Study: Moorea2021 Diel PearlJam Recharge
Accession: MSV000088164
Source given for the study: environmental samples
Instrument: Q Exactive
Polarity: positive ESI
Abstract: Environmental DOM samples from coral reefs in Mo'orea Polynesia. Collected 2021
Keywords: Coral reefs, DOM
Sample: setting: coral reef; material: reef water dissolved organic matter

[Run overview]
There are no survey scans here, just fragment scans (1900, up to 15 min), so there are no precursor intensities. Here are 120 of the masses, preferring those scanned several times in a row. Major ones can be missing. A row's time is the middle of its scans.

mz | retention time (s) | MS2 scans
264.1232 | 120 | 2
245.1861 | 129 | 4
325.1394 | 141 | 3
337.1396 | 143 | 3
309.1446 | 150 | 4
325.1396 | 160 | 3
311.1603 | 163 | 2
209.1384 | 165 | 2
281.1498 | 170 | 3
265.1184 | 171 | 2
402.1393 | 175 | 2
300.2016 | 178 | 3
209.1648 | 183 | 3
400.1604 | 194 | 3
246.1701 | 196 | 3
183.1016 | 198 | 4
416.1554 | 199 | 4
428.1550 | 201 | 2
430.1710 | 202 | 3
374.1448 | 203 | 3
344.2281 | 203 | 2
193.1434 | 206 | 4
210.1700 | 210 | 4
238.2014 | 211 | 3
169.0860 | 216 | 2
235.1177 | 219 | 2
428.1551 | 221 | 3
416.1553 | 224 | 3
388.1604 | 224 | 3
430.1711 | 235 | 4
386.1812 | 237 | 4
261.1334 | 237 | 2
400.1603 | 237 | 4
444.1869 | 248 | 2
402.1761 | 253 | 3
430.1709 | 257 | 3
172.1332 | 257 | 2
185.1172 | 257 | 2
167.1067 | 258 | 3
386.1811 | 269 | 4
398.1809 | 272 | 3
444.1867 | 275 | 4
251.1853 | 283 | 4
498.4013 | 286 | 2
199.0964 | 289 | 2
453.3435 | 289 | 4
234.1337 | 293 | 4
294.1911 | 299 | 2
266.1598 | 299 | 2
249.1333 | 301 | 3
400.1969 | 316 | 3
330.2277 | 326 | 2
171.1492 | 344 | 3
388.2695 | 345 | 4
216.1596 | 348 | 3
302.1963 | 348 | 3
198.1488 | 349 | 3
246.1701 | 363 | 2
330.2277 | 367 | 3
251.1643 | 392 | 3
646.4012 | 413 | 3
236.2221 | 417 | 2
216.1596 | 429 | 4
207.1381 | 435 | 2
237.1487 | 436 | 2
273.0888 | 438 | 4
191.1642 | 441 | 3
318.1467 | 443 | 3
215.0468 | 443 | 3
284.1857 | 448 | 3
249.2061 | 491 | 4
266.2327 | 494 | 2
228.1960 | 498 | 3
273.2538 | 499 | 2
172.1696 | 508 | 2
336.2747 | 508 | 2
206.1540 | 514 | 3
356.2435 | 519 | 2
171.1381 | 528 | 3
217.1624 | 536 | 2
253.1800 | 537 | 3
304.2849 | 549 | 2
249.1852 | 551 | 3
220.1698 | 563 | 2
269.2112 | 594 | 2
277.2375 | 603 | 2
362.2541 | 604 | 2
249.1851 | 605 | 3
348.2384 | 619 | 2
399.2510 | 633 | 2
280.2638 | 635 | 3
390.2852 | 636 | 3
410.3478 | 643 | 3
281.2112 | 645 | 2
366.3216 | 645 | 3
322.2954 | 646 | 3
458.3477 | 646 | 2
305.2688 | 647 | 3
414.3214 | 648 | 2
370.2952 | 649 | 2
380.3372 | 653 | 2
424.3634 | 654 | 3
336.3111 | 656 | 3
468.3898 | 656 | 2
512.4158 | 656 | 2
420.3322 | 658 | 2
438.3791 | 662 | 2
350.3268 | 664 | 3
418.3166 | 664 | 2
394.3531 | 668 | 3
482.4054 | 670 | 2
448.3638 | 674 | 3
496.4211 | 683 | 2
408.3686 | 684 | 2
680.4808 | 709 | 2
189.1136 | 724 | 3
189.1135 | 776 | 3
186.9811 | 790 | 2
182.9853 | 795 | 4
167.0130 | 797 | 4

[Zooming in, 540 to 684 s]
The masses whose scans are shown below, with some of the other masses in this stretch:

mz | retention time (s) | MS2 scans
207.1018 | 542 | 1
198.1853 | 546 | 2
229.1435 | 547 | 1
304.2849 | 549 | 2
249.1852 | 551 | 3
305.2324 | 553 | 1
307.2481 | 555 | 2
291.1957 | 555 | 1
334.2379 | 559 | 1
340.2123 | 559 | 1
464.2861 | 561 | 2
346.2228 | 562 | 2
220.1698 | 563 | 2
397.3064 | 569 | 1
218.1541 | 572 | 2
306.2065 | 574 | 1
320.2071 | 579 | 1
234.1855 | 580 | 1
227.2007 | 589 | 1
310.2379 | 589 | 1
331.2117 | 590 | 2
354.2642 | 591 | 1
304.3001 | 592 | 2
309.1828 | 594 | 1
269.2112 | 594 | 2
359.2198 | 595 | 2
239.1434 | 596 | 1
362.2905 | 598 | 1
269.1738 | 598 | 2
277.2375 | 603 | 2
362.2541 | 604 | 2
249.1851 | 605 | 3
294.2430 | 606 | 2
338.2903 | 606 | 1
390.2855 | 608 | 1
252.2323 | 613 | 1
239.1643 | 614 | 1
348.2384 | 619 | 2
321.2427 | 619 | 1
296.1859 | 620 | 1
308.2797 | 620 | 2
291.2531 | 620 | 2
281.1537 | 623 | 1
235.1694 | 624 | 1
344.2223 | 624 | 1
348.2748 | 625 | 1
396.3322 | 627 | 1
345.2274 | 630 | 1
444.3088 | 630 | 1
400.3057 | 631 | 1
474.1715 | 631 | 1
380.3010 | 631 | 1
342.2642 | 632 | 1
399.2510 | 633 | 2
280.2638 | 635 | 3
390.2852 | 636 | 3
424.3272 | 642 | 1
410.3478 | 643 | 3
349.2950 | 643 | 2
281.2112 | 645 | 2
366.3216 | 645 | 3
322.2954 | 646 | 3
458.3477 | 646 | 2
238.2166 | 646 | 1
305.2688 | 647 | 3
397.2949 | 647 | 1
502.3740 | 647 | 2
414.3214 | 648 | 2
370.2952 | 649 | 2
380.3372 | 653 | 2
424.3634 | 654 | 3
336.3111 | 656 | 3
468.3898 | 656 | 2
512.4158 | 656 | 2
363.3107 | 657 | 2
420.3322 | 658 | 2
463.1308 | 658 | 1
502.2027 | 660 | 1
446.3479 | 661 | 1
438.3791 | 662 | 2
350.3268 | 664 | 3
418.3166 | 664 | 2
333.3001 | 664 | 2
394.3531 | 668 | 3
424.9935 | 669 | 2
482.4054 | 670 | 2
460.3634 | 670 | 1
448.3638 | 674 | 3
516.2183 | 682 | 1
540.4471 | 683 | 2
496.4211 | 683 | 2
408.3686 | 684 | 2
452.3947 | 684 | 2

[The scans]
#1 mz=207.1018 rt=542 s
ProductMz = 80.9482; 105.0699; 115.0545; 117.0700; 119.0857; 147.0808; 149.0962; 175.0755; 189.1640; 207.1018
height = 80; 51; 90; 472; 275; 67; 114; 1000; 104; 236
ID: Ion formula C12H15O3+; adduct and structure open. Confidence 1.00.
Peak formulas, by exact mass:
  207.1018 = precursor
  175.0755 = C11H11O2+ (CH4O lost)
  149.0962 = C10H13O+ (C2H2O2 lost)
  147.0808 = C10H11O+ (C2H4O2 lost)
  119.0857 = C9H11+ (C3H4O3 lost)
  117.0700 = C9H9+ (C3H6O3 lost)
  115.0545 = C9H7+ (C3H8O3 lost)
  105.0699 = C8H9+

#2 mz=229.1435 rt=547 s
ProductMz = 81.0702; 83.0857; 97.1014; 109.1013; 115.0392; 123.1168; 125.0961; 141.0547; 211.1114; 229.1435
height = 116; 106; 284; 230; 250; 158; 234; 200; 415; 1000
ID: Best ion formula, uncertain: C12H21O4+. Confidence 0.65.
Peak formulas, by exact mass:
  229.1435 = precursor
  141.0547 = C7H9O3+ (C5H12O lost)
  125.0961 = C8H13O+
  123.1168 = C9H15+
  115.0392 = C5H7O3+
  109.1013 = C8H13+
  97.1014 = C7H13+
  83.0857 = C6H11+
  81.0702 = C6H9+

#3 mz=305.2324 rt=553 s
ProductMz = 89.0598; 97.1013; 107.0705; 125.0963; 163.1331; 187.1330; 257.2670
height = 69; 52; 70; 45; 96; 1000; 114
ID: Likely formula C16H32O5 ([M+H]+, ion C16H33O5+). Confidence 0.98.
Candidates for C16H32O5 [M+H]+, with the chance of each:
  CCCCOCCOCCOC(=O)CCCCCCCO (in silico), p=0.13
  not listed, p=0.87
Peak formulas, by exact mass:
  187.1330 = C10H19O3+
  163.1331 = C8H19O3+
  125.0963 = C8H13O+
  107.0705 = C4H11O3+
  97.1013 = C7H13+
  89.0598 = C4H9O2+

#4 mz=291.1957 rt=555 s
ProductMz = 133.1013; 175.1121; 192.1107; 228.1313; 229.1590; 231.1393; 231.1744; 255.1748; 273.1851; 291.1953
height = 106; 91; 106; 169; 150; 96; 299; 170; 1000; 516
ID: Likely formula C18H26O3 ([M+H]+, ion C18H27O3+). Confidence 0.94.
Peak formulas, by exact mass:
  291.1953 = precursor
  273.1851 = C18H25O2+ (H2O lost)
  255.1748 = C18H23O+ (2 H2O lost)
  231.1744 = C16H23O+ (C2H4O2 lost)
  229.1590 = C16H21O+ (C2H6O2 lost)
  175.1121 = C12H15O+
  133.1013 = C10H13+

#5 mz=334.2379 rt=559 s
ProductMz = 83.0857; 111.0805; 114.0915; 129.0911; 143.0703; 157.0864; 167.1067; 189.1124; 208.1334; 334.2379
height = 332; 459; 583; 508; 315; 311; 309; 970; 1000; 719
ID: Ion formula C20H32NO3+; adduct and structure open. Confidence 0.99.
Peak formulas, by exact mass:
  334.2379 = precursor
  208.1334 = C12H18NO2+
  167.1067 = C10H15O2+
  157.0864 = C8H13O3+
  143.0703 = C7H11O3+
  129.0911 = C7H13O2+
  114.0915 = C6H12NO+
  111.0805 = C7H11O+
  83.0857 = C6H11+

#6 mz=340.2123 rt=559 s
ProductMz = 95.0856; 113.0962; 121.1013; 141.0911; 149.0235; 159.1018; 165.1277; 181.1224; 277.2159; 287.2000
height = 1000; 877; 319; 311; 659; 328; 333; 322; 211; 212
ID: Best ion formula, uncertain: C18H30NO5+. Confidence 0.82.
Peak formulas, by exact mass:
  181.1224 = C11H17O2+
  165.1277 = C11H17O+
  159.1018 = C8H15O3+
  149.0235 = C8H5O3+
  141.0911 = C8H13O2+
  121.1013 = C9H13+
  113.0962 = C7H13O+
  95.0856 = C7H11+

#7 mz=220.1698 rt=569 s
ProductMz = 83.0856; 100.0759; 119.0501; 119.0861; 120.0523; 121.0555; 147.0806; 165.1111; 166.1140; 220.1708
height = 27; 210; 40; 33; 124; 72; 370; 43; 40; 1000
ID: Likely formula C14H21NO ([M+H]+, ion C14H22NO+). This scan alone may not settle the call. Confidence 0.90.
Peak formulas, by exact mass:
  220.1708 = precursor
  147.0806 = C10H11O+ (C4H11N lost)
  119.0861 = C9H11+
  119.0501 = C8H7O+
  100.0759 = C5H10NO+
  83.0856 = C6H11+

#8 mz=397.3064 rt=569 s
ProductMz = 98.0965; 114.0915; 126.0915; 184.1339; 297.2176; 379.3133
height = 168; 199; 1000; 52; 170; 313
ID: Ion formula C22H41N2O4+; adduct and structure open. Confidence 0.91.
Peak formulas, by exact mass:
  297.2176 = C16H29N2O3+
  184.1339 = C10H18NO2+
  126.0915 = C7H12NO+
  114.0915 = C6H12NO+
  98.0965 = C6H12N+

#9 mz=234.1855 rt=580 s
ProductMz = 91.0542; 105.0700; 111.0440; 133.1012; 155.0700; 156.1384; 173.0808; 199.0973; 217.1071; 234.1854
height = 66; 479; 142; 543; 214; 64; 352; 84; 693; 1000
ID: Best ion formula, uncertain: C15H24NO+.

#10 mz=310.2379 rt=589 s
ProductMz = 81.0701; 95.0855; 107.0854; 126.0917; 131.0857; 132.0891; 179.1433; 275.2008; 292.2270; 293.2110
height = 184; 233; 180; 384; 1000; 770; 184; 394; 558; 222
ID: Ion formula C18H32NO3+; adduct and structure open. Confidence 1.00.
Peak formulas, by exact mass:
  293.2110 = C18H29O3+ (NH3 lost)
  292.2270 = C18H30NO2+ (H2O lost)
  275.2008 = C18H27O2+ (H2O + NH3 lost)
  179.1433 = C12H19O+
  131.0857 = C10H11+
  107.0854 = C8H11+
  95.0855 = C7H11+
  81.0701 = C6H9+

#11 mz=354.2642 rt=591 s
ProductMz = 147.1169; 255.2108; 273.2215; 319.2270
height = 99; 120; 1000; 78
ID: Ion formula C20H36NO4+; adduct and structure open. Confidence 1.00. Likely class: Prenol lipids.
Peak formulas, by exact mass:
  319.2270 = C20H31O3+ (H2O + NH3 lost)
  273.2215 = C19H29O+
  255.2108 = C19H27+
  147.1169 = C11H15+

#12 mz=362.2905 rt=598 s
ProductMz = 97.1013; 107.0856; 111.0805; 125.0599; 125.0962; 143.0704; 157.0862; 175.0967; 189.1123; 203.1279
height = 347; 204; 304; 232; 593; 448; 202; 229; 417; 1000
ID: Likely formula C19H36O5 ([M+NH4]+, ion C19H40NO5+). Confidence 0.95.
Peak formulas, by exact mass:
  203.1279 = C10H19O4+
  189.1123 = C9H17O4+
  175.0967 = C8H15O4+
  157.0862 = C8H13O3+
  143.0704 = C7H11O3+
  125.0962 = C8H13O+
  125.0599 = C7H9O2+
  111.0805 = C7H11O+
  107.0856 = C8H11+
  97.1013 = C7H13+

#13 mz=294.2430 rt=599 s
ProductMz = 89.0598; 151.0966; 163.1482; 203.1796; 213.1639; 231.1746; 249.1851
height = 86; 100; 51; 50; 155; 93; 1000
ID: Ion formula C18H32NO2+; adduct and structure open. Confidence 1.00.
Peak formulas, by exact mass:
  249.1851 = C16H25O2+ (C2H7N lost)
  231.1746 = C16H23O+
  213.1639 = C16H21+
  203.1796 = C15H23+ (C3H9NO2 lost)
  163.1482 = C12H19+

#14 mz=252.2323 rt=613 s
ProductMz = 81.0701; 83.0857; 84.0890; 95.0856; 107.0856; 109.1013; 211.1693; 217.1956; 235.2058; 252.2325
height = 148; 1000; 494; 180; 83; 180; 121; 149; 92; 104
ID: Ion formula C16H30NO+; adduct and structure open. Confidence 1.00.
Peak formulas, by exact mass:
  252.2325 = precursor
  235.2058 = C16H27O+ (NH3 lost)
  217.1956 = C16H25+ (H2O + NH3 lost)
  109.1013 = C8H13+
  107.0856 = C8H11+
  95.0856 = C7H11+
  83.0857 = C6H11+
  81.0701 = C6H9+

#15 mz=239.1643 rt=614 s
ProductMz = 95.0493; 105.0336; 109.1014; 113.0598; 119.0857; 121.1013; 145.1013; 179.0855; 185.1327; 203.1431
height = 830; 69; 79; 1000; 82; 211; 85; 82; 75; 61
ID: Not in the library, but it fragments like 7-methylidene-10-oxo-4-propan-2-ylundec-5-enoic acid (C=C(C=CC(CCC(=O)O)C(C)C)CCC(C)=O) offset by -14.0157 = -CH2. That gives C14H22O3 ([M+H]+). Treat the relationship as a lead only.
Peak formulas, by exact mass:
  203.1431 = C14H19O+ (2 H2O lost)
  185.1327 = C14H17+ (3 H2O lost)
  145.1013 = C11H13+
  121.1013 = C9H13+
  119.0857 = C9H11+
  113.0598 = C6H9O2+
  109.1014 = C8H13+
  95.0493 = C6H7O+

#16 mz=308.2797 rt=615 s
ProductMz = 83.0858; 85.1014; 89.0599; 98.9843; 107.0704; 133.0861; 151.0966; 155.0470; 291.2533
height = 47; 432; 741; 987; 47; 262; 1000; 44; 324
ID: Likely formula C16H34O4 ([M+NH4]+, ion C16H38NO4+). Confidence 0.94. Likely class: Organooxygen compounds.
Candidates for C16H34O4 [M+NH4]+, with the chance of each:
  2-[2-(2-decoxyethoxy)ethoxy]ethanol, CCCCCCCCCCOCCOCCOCCO, p=0.18
  2-[2-[2-(8-methylnonoxy)ethoxy]ethoxy]ethanol, CC(C)CCCCCCCOCCOCCOCCO, p=0.08
  2-[2-[2-(2-methylnonoxy)ethoxy]ethoxy]ethanol, CCCCCCCC(C)COCCOCCOCCO, p=0.04
  2-[2-[2-(3-methylnonoxy)ethoxy]ethoxy]ethanol, CCCCCCC(C)CCOCCOCCOCCO, p=0.03
  not listed, p=0.67
Peak formulas, by exact mass:
  291.2533 = C16H35O4+ (NH3 lost)
  151.0966 = C6H15O4+
  107.0704 = C4H11O3+
  85.1014 = C6H13+
  83.0858 = C6H11+

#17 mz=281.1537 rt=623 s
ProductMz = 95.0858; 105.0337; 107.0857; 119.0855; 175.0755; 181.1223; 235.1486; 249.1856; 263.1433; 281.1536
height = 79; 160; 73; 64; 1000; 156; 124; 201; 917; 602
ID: Ion formula C19H21O2+; adduct and structure open. Confidence 0.99.
Peak formulas, by exact mass:
  281.1536 = precursor
  263.1433 = C19H19O+ (H2O lost)
  235.1486 = C18H19+ (CH2O2 lost)
  181.1223 = C11H17O2+
  175.0755 = C11H11O2+
  119.0855 = C9H11+
  107.0857 = C8H11+
  105.0337 = C7H5O+
  95.0858 = C7H11+

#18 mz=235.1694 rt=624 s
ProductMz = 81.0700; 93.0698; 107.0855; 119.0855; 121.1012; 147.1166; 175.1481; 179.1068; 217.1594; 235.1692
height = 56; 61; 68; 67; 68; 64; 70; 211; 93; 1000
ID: Ion formula C15H23O2+; adduct and structure open. Confidence 1.00.
Peak formulas, by exact mass:
  235.1692 = precursor
  217.1594 = C15H21O+ (H2O lost)
  179.1068 = C11H15O2+ (C4H8 lost)
  175.1481 = C13H19+ (C2H4O2 lost)
  147.1166 = C11H15+ (C4H8O2 lost)
  121.1012 = C9H13+
  119.0855 = C9H11+
  107.0855 = C8H11+
  93.0698 = C7H9+
  81.0700 = C6H9+

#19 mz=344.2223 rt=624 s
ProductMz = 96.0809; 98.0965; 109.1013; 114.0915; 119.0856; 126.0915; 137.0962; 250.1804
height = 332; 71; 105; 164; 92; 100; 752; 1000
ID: Ion formula C21H30NO3+; adduct and structure open. Confidence 0.97.
Peak formulas, by exact mass:
  250.1804 = C15H24NO2+ (C6H6O lost)
  137.0962 = C9H13O+
  126.0915 = C7H12NO+
  119.0856 = C9H11+
  114.0915 = C6H12NO+
  109.1013 = C8H13+
  98.0965 = C6H12N+
  96.0809 = C6H10N+

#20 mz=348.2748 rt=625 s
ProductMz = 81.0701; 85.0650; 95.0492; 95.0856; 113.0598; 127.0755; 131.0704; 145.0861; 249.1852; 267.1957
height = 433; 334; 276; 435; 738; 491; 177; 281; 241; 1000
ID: Likely formula C18H34O5 ([M+NH4]+, ion C18H38NO5+). Confidence 0.94.
Peak formulas, by exact mass:
  267.1957 = C16H27O3+
  249.1852 = C16H25O2+
  145.0861 = C7H13O3+
  131.0704 = C6H11O3+
  127.0755 = C7H11O2+
  113.0598 = C6H9O2+
  95.0856 = C7H11+
  95.0492 = C6H7O+
  85.0650 = C5H9O+
  81.0701 = C6H9+

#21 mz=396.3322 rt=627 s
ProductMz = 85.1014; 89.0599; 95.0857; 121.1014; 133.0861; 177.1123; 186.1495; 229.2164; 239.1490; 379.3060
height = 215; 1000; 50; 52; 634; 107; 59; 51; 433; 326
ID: Likely formula C20H42O6 ([M+NH4]+, ion C20H46NO6+). Confidence 0.93. Likely class: Organooxygen compounds.
Candidates for C20H42O6 [M+NH4]+, with the chance of each:
  2-[2-[2-[2-(2-decoxyethoxy)ethoxy]ethoxy]ethoxy]ethanol, CCCCCCCCCCOCCOCCOCCOCCOCCO, p=0.52
  CCCCC(C)CCCCOCCOCCOCCOCCOCCO, p=0.06
  CCCCCCC(C)CCOCCOCCOCCOCCOCCO, p=0.05
  CC(C)CCCCCCCOCCOCCOCCOCCOCCO, p=0.04
  CCCCCC(C)CCCOCCOCCOCCOCCOCCO, p=0.04
  not listed, p=0.29
Peak formulas, by exact mass:
  379.3060 = C20H43O6+ (NH3 lost)
  239.1490 = C10H23O6+
  186.1495 = C10H20NO2+
  177.1123 = C8H17O4+
  133.0861 = C6H13O3+
  121.1014 = C9H13+
  95.0857 = C7H11+
  89.0599 = C4H9O2+
  85.1014 = C6H13+

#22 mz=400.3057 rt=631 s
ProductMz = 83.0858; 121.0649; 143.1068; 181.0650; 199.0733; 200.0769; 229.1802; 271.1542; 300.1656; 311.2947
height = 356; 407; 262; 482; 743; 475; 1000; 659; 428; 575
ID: Likely formula C22H38O5 ([M+NH4]+, ion C22H42NO5+). Confidence 0.94.
Candidates for C22H38O5 [M+NH4]+, with the chance of each:
  Triton X-45(n=4), CC(C)(C)CC(C)(C)c1ccc(OCCOCCOCCOCCO)cc1, p=0.11
  not listed, p=0.89
Peak formulas, by exact mass:
  311.2947 = C20H39O2+ (C2H3NO3 lost)
  271.1542 = C14H23O5+
  229.1802 = C13H25O3+
  143.1068 = C8H15O2+
  121.0649 = C8H9O+
  83.0858 = C6H11+

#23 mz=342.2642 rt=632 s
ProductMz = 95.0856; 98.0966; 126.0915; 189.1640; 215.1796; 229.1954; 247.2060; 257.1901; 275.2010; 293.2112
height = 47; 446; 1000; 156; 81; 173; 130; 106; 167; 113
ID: Ion formula C19H36NO4+; adduct and structure open. Confidence 1.00.
Peak formulas, by exact mass:
  293.2112 = C18H29O3+
  275.2010 = C18H27O2+
  257.1901 = C18H25O+
  247.2060 = C17H27O+
  229.1954 = C17H25+
  215.1796 = C16H23+
  95.0856 = C7H11+

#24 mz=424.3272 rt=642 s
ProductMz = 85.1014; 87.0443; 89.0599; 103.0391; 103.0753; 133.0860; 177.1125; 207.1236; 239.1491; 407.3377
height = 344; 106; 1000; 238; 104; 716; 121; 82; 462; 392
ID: Tentatively CCCCCCCCCCCOCCOCCOCCOCCOCC(=O)O or a related isomer (C21H42O7, [M+NH4]+). Confidence 0.50. Likely class: Carboxylic acids and derivatives.
Candidates for C21H42O7 [M+NH4]+, with the chance of each:
  CCCCCCCCCCCOCCOCCOCCOCCOCC(=O)O, p=0.34
  CCCCCCCCCCCOC(=O)COCCOCCOCCOCCO (in silico), p=0.03
  not listed, p=0.63
Peak formulas, by exact mass:
  239.1491 = C10H23O6+
  207.1236 = C9H19O5+
  177.1125 = C8H17O4+
  133.0860 = C6H13O3+
  103.0753 = C5H11O2+
  103.0391 = C4H7O3+
  89.0599 = C4H9O2+
  87.0443 = C4H7O2+
  85.1014 = C6H13+

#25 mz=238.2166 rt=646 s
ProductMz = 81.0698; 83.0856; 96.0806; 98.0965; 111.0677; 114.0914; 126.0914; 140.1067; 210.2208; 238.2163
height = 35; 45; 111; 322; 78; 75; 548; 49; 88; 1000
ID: Ion formula C15H28NO+; adduct and structure open. Confidence 0.99.
Peak formulas, by exact mass:
  238.2163 = precursor
  140.1067 = C8H14NO+ (C7H14 lost)
  126.0914 = C7H12NO+
  114.0914 = C6H12NO+
  98.0965 = C6H12N+
  96.0806 = C6H10N+
  83.0856 = C6H11+
  81.0698 = C6H9+

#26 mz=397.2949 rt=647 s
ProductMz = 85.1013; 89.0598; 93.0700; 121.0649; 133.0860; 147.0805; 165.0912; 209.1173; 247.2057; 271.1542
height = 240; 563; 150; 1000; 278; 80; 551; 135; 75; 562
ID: Ion formula C23H41O5+; adduct and structure open. Confidence 1.00.
Peak formulas, by exact mass:
  271.1542 = C14H23O5+
  247.2057 = C17H27O+
  209.1173 = C12H17O3+
  165.0912 = C10H13O2+
  147.0805 = C10H11O+
  121.0649 = C8H9O+
  93.0700 = C7H9+
  85.1013 = C6H13+

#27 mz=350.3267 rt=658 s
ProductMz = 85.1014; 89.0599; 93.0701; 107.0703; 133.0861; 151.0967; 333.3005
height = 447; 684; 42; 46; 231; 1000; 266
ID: Tentatively 2-[2-(2-tridecoxyethoxy)ethoxy]ethanol, CCCCCCCCCCCCCOCCOCCOCCO or a related isomer (C19H40O4, [M+NH4]+). Confidence 0.57. Likely class: Organooxygen compounds.
Peak formulas, by exact mass:
  333.3005 = C19H41O4+ (NH3 lost)
  151.0967 = C6H15O4+
  107.0703 = C4H11O3+
  93.0701 = C7H9+
  85.1014 = C6H13+

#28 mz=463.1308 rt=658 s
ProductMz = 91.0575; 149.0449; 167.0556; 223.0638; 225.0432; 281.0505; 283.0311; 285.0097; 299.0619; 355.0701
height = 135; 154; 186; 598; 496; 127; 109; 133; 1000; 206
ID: C23H25F3N2O5S, [M+H-2H2O]+, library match (level 2). SMILES CC1CN(c2ccc(OC(F)(F)F)cc2)CC(C)N1S(=O)(=O)c1cccc2c1CC(C(=O)O)C2.
Peak formulas, by exact mass:
  281.0505 = C16H11NO2S+•
  91.0575 = C4H11S+

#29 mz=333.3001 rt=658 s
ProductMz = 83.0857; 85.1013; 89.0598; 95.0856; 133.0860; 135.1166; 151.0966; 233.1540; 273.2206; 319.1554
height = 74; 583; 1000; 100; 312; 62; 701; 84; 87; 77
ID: Comes out with scan 27, and together they fit one molecule, C19H40O4, as [M+NH4]+ there and [M+H]+ here. So this ion is probably C19H41O4+.
Candidates for C19H40O4 [M+H]+, with the chance of each:
  2-[2-(2-tridecoxyethoxy)ethoxy]ethanol, CCCCCCCCCCCCCOCCOCCOCCO, p=0.51
  not listed, p=0.49
Peak formulas, by exact mass:
  151.0966 = C6H15O4+
  135.1166 = C10H15+
  95.0856 = C7H11+
  85.1013 = C6H13+
  83.0857 = C6H11+

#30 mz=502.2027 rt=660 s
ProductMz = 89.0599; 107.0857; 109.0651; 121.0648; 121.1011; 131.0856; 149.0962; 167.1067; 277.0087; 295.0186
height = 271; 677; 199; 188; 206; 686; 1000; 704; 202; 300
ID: By mass alone: 149.0962 C10H13O+, 131.0856 C10H11+, 121.1011 C9H13+, 121.0648 C8H9O+, 109.0651 C7H9O+, 107.0857 C8H11+, 89.0599 C4H9O2+. Possible markers: 89.0599 (polyethylene glycol unit).

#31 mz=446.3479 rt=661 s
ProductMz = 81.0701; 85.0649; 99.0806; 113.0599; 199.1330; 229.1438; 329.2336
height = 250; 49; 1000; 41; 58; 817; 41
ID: Ion formula C24H48NO6+; adduct and structure open. Confidence 0.96.
Peak formulas, by exact mass:
  329.2336 = C18H33O5+
  229.1438 = C12H21O4+
  199.1330 = C11H19O3+
  113.0599 = C6H9O2+
  99.0806 = C6H11O+
  85.0649 = C5H9O+
  81.0701 = C6H9+

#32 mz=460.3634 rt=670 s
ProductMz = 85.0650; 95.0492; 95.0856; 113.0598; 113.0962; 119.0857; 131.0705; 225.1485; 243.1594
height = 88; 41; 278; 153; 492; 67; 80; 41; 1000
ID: Ion formula C25H50NO6+; adduct and structure open. Confidence 0.91.
Peak formulas, by exact mass:
  243.1594 = C13H23O4+
  225.1485 = C13H21O3+
  131.0705 = C6H11O3+
  119.0857 = C9H11+
  113.0962 = C7H13O+
  113.0598 = C6H9O2+
  95.0856 = C7H11+
  95.0492 = C6H7O+
  85.0650 = C5H9O+

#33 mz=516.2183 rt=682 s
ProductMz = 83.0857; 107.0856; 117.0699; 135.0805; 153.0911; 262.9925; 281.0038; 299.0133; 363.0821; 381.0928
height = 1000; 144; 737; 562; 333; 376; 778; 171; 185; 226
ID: By mass alone: 135.0805 C9H11O+, 117.0699 C9H9+, 107.0856 C8H11+, 83.0857 C6H11+.

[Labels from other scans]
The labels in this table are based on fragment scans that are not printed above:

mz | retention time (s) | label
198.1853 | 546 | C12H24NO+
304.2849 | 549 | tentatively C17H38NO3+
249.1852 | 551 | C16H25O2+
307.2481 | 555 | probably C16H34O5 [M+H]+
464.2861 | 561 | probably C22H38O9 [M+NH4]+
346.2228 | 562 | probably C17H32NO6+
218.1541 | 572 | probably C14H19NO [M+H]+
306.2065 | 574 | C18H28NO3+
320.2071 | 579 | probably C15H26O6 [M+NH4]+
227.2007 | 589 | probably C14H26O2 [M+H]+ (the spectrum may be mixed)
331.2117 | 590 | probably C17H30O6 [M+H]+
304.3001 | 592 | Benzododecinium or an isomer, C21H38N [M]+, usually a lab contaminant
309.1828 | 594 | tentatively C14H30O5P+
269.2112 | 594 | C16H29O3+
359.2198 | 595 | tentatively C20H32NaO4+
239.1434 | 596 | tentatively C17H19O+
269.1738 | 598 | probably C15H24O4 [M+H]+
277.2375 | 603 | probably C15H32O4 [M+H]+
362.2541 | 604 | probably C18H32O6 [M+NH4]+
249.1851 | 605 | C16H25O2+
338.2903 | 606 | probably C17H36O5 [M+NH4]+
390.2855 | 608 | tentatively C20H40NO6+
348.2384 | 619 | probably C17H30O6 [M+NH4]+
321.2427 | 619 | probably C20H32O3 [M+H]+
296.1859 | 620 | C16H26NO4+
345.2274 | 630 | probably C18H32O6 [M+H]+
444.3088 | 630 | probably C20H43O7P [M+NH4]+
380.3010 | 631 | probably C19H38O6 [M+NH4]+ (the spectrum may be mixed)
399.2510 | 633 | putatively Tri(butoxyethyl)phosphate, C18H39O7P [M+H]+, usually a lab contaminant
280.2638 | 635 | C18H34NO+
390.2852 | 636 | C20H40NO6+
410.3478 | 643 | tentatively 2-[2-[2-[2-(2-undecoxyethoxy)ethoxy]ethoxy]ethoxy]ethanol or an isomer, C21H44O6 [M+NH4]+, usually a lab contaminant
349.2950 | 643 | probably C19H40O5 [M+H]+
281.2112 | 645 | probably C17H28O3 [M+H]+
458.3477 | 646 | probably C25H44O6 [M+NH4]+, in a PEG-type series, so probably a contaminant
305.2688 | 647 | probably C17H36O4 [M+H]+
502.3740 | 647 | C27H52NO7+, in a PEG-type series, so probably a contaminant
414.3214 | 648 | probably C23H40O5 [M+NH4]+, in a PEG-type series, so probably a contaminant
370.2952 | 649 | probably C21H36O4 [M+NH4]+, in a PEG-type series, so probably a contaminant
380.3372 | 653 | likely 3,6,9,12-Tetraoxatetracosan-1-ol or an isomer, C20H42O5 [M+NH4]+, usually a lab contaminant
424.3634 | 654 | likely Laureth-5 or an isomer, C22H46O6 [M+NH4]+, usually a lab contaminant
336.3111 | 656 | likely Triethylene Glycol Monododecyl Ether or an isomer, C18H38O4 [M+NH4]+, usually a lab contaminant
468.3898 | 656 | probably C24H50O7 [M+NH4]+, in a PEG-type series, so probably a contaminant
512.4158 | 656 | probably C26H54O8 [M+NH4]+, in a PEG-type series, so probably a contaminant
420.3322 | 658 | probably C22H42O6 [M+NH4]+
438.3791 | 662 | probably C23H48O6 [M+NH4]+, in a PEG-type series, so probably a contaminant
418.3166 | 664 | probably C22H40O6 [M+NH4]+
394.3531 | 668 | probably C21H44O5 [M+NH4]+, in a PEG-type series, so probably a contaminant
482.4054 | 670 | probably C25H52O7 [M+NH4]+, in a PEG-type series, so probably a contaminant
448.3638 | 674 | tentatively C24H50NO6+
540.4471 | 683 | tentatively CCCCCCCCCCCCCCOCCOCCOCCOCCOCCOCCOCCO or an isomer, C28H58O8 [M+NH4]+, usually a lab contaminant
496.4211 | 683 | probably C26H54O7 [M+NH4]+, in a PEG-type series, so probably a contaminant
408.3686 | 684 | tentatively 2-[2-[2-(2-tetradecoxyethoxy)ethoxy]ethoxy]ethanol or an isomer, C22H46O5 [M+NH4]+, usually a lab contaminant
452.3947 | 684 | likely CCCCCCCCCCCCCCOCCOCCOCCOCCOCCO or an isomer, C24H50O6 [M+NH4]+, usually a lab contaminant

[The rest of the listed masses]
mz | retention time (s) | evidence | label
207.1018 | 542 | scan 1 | C12H15O3+
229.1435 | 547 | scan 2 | tentatively C12H21O4+
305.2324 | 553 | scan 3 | probably C16H32O5 [M+H]+
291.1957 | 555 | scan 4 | probably C18H26O3 [M+H]+
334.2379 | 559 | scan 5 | C20H32NO3+
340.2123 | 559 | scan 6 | tentatively C18H30NO5+
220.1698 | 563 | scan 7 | probably C14H21NO [M+H]+
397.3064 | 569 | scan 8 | C22H41N2O4+
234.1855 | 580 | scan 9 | tentatively C15H24NO+
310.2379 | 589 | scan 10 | C18H32NO3+
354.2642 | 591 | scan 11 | C20H36NO4+
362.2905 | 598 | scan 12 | probably C19H36O5 [M+NH4]+
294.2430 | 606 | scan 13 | C18H32NO2+
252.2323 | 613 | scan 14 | C16H30NO+
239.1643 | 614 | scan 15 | probably C14H22O3 [M+H]+
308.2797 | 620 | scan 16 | probably C16H34O4 [M+NH4]+, in a PEG-type series, so probably a contaminant
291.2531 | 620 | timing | probably [M+H]+ of the molecule that gives 308.2797 (C16H34O4), in a PEG-type series, so probably a contaminant
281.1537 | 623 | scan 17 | C19H21O2+
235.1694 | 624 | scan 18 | C15H23O2+
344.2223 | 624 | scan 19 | C21H30NO3+
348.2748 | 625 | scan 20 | probably C18H34O5 [M+NH4]+
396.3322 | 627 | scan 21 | probably C20H42O6 [M+NH4]+, in a PEG-type series, so probably a contaminant
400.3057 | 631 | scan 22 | probably C22H38O5 [M+NH4]+
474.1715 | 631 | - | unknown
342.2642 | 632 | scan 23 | C19H36NO4+
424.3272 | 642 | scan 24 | tentatively CCCCCCCCCCCOCCOCCOCCOCCOCC(=O)O or an isomer, C21H42O7 [M+NH4]+, usually a lab contaminant
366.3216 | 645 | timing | probably [M+NH4]+ of the molecule that gives 349.2950 (C19H40O5)
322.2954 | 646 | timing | probably [M+NH4]+ of the molecule that gives 305.2688 (C17H36O4)
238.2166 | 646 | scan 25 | C15H28NO+
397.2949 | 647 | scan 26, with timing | probably [M+H]+ of the molecule that gives 414.3214 (C23H40O5), in a PEG-type series, so probably a contaminant
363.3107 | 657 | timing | probably [M+H]+ of the molecule that gives 380.3372 (likely 3,6,9,12-Tetraoxatetracosan-1-ol or an isomer), usually a lab contaminant
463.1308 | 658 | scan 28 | putatively CC1CN(c2ccc(OC(F)(F)F)cc2)CC(C)N1S(=O)(=O)c1cccc2c1CC(C(=O)O)C2, C23H25F3N2O5S [M+H-2H2O]+
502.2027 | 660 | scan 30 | unknown
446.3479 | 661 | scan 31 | C24H48NO6+
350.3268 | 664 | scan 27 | tentatively 2-[2-(2-tridecoxyethoxy)ethoxy]ethanol or an isomer, C19H40O4 [M+NH4]+, usually a lab contaminant
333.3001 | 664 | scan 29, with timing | probably [M+H]+ of the molecule that gives 350.3268 (tentatively 2-[2-(2-tridecoxyethoxy)ethoxy]ethanol or an isomer), usually a lab contaminant
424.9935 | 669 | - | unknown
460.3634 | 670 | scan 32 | C25H50NO6+
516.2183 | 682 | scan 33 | unknown

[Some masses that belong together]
- At 620 s, 2 masses probably come from one molecule, C16H34O4, in a PEG-type series, so probably a contaminant: 308.2797 [M+NH4]+ and 291.2531 [M+H]+.
- At 643 s, 2 masses probably come from one molecule, C19H40O5: 349.2950 [M+H]+ and 366.3216 [M+NH4]+.
- At 647 s, 2 masses probably come from one molecule, C17H36O4: 305.2688 [M+H]+ and 322.2954 [M+NH4]+.
- At 648 s, 2 masses probably come from one molecule, C23H40O5, in a PEG-type series, so probably a contaminant: 414.3214 [M+NH4]+ and 397.2949 [M+H]+.
- At 653 s, 2 masses probably come from one molecule, likely 3,6,9,12-Tetraoxatetracosan-1-ol or an isomer (C20H42O5), usually a lab contaminant: 380.3372 [M+NH4]+ and 363.3107 [M+H]+.
- At 664 s, 2 masses probably come from one molecule, tentatively 2-[2-(2-tridecoxyethoxy)ethoxy]ethanol or an isomer (C19H40O4), usually a lab contaminant: 350.3268 [M+NH4]+ and 333.3001 [M+H]+.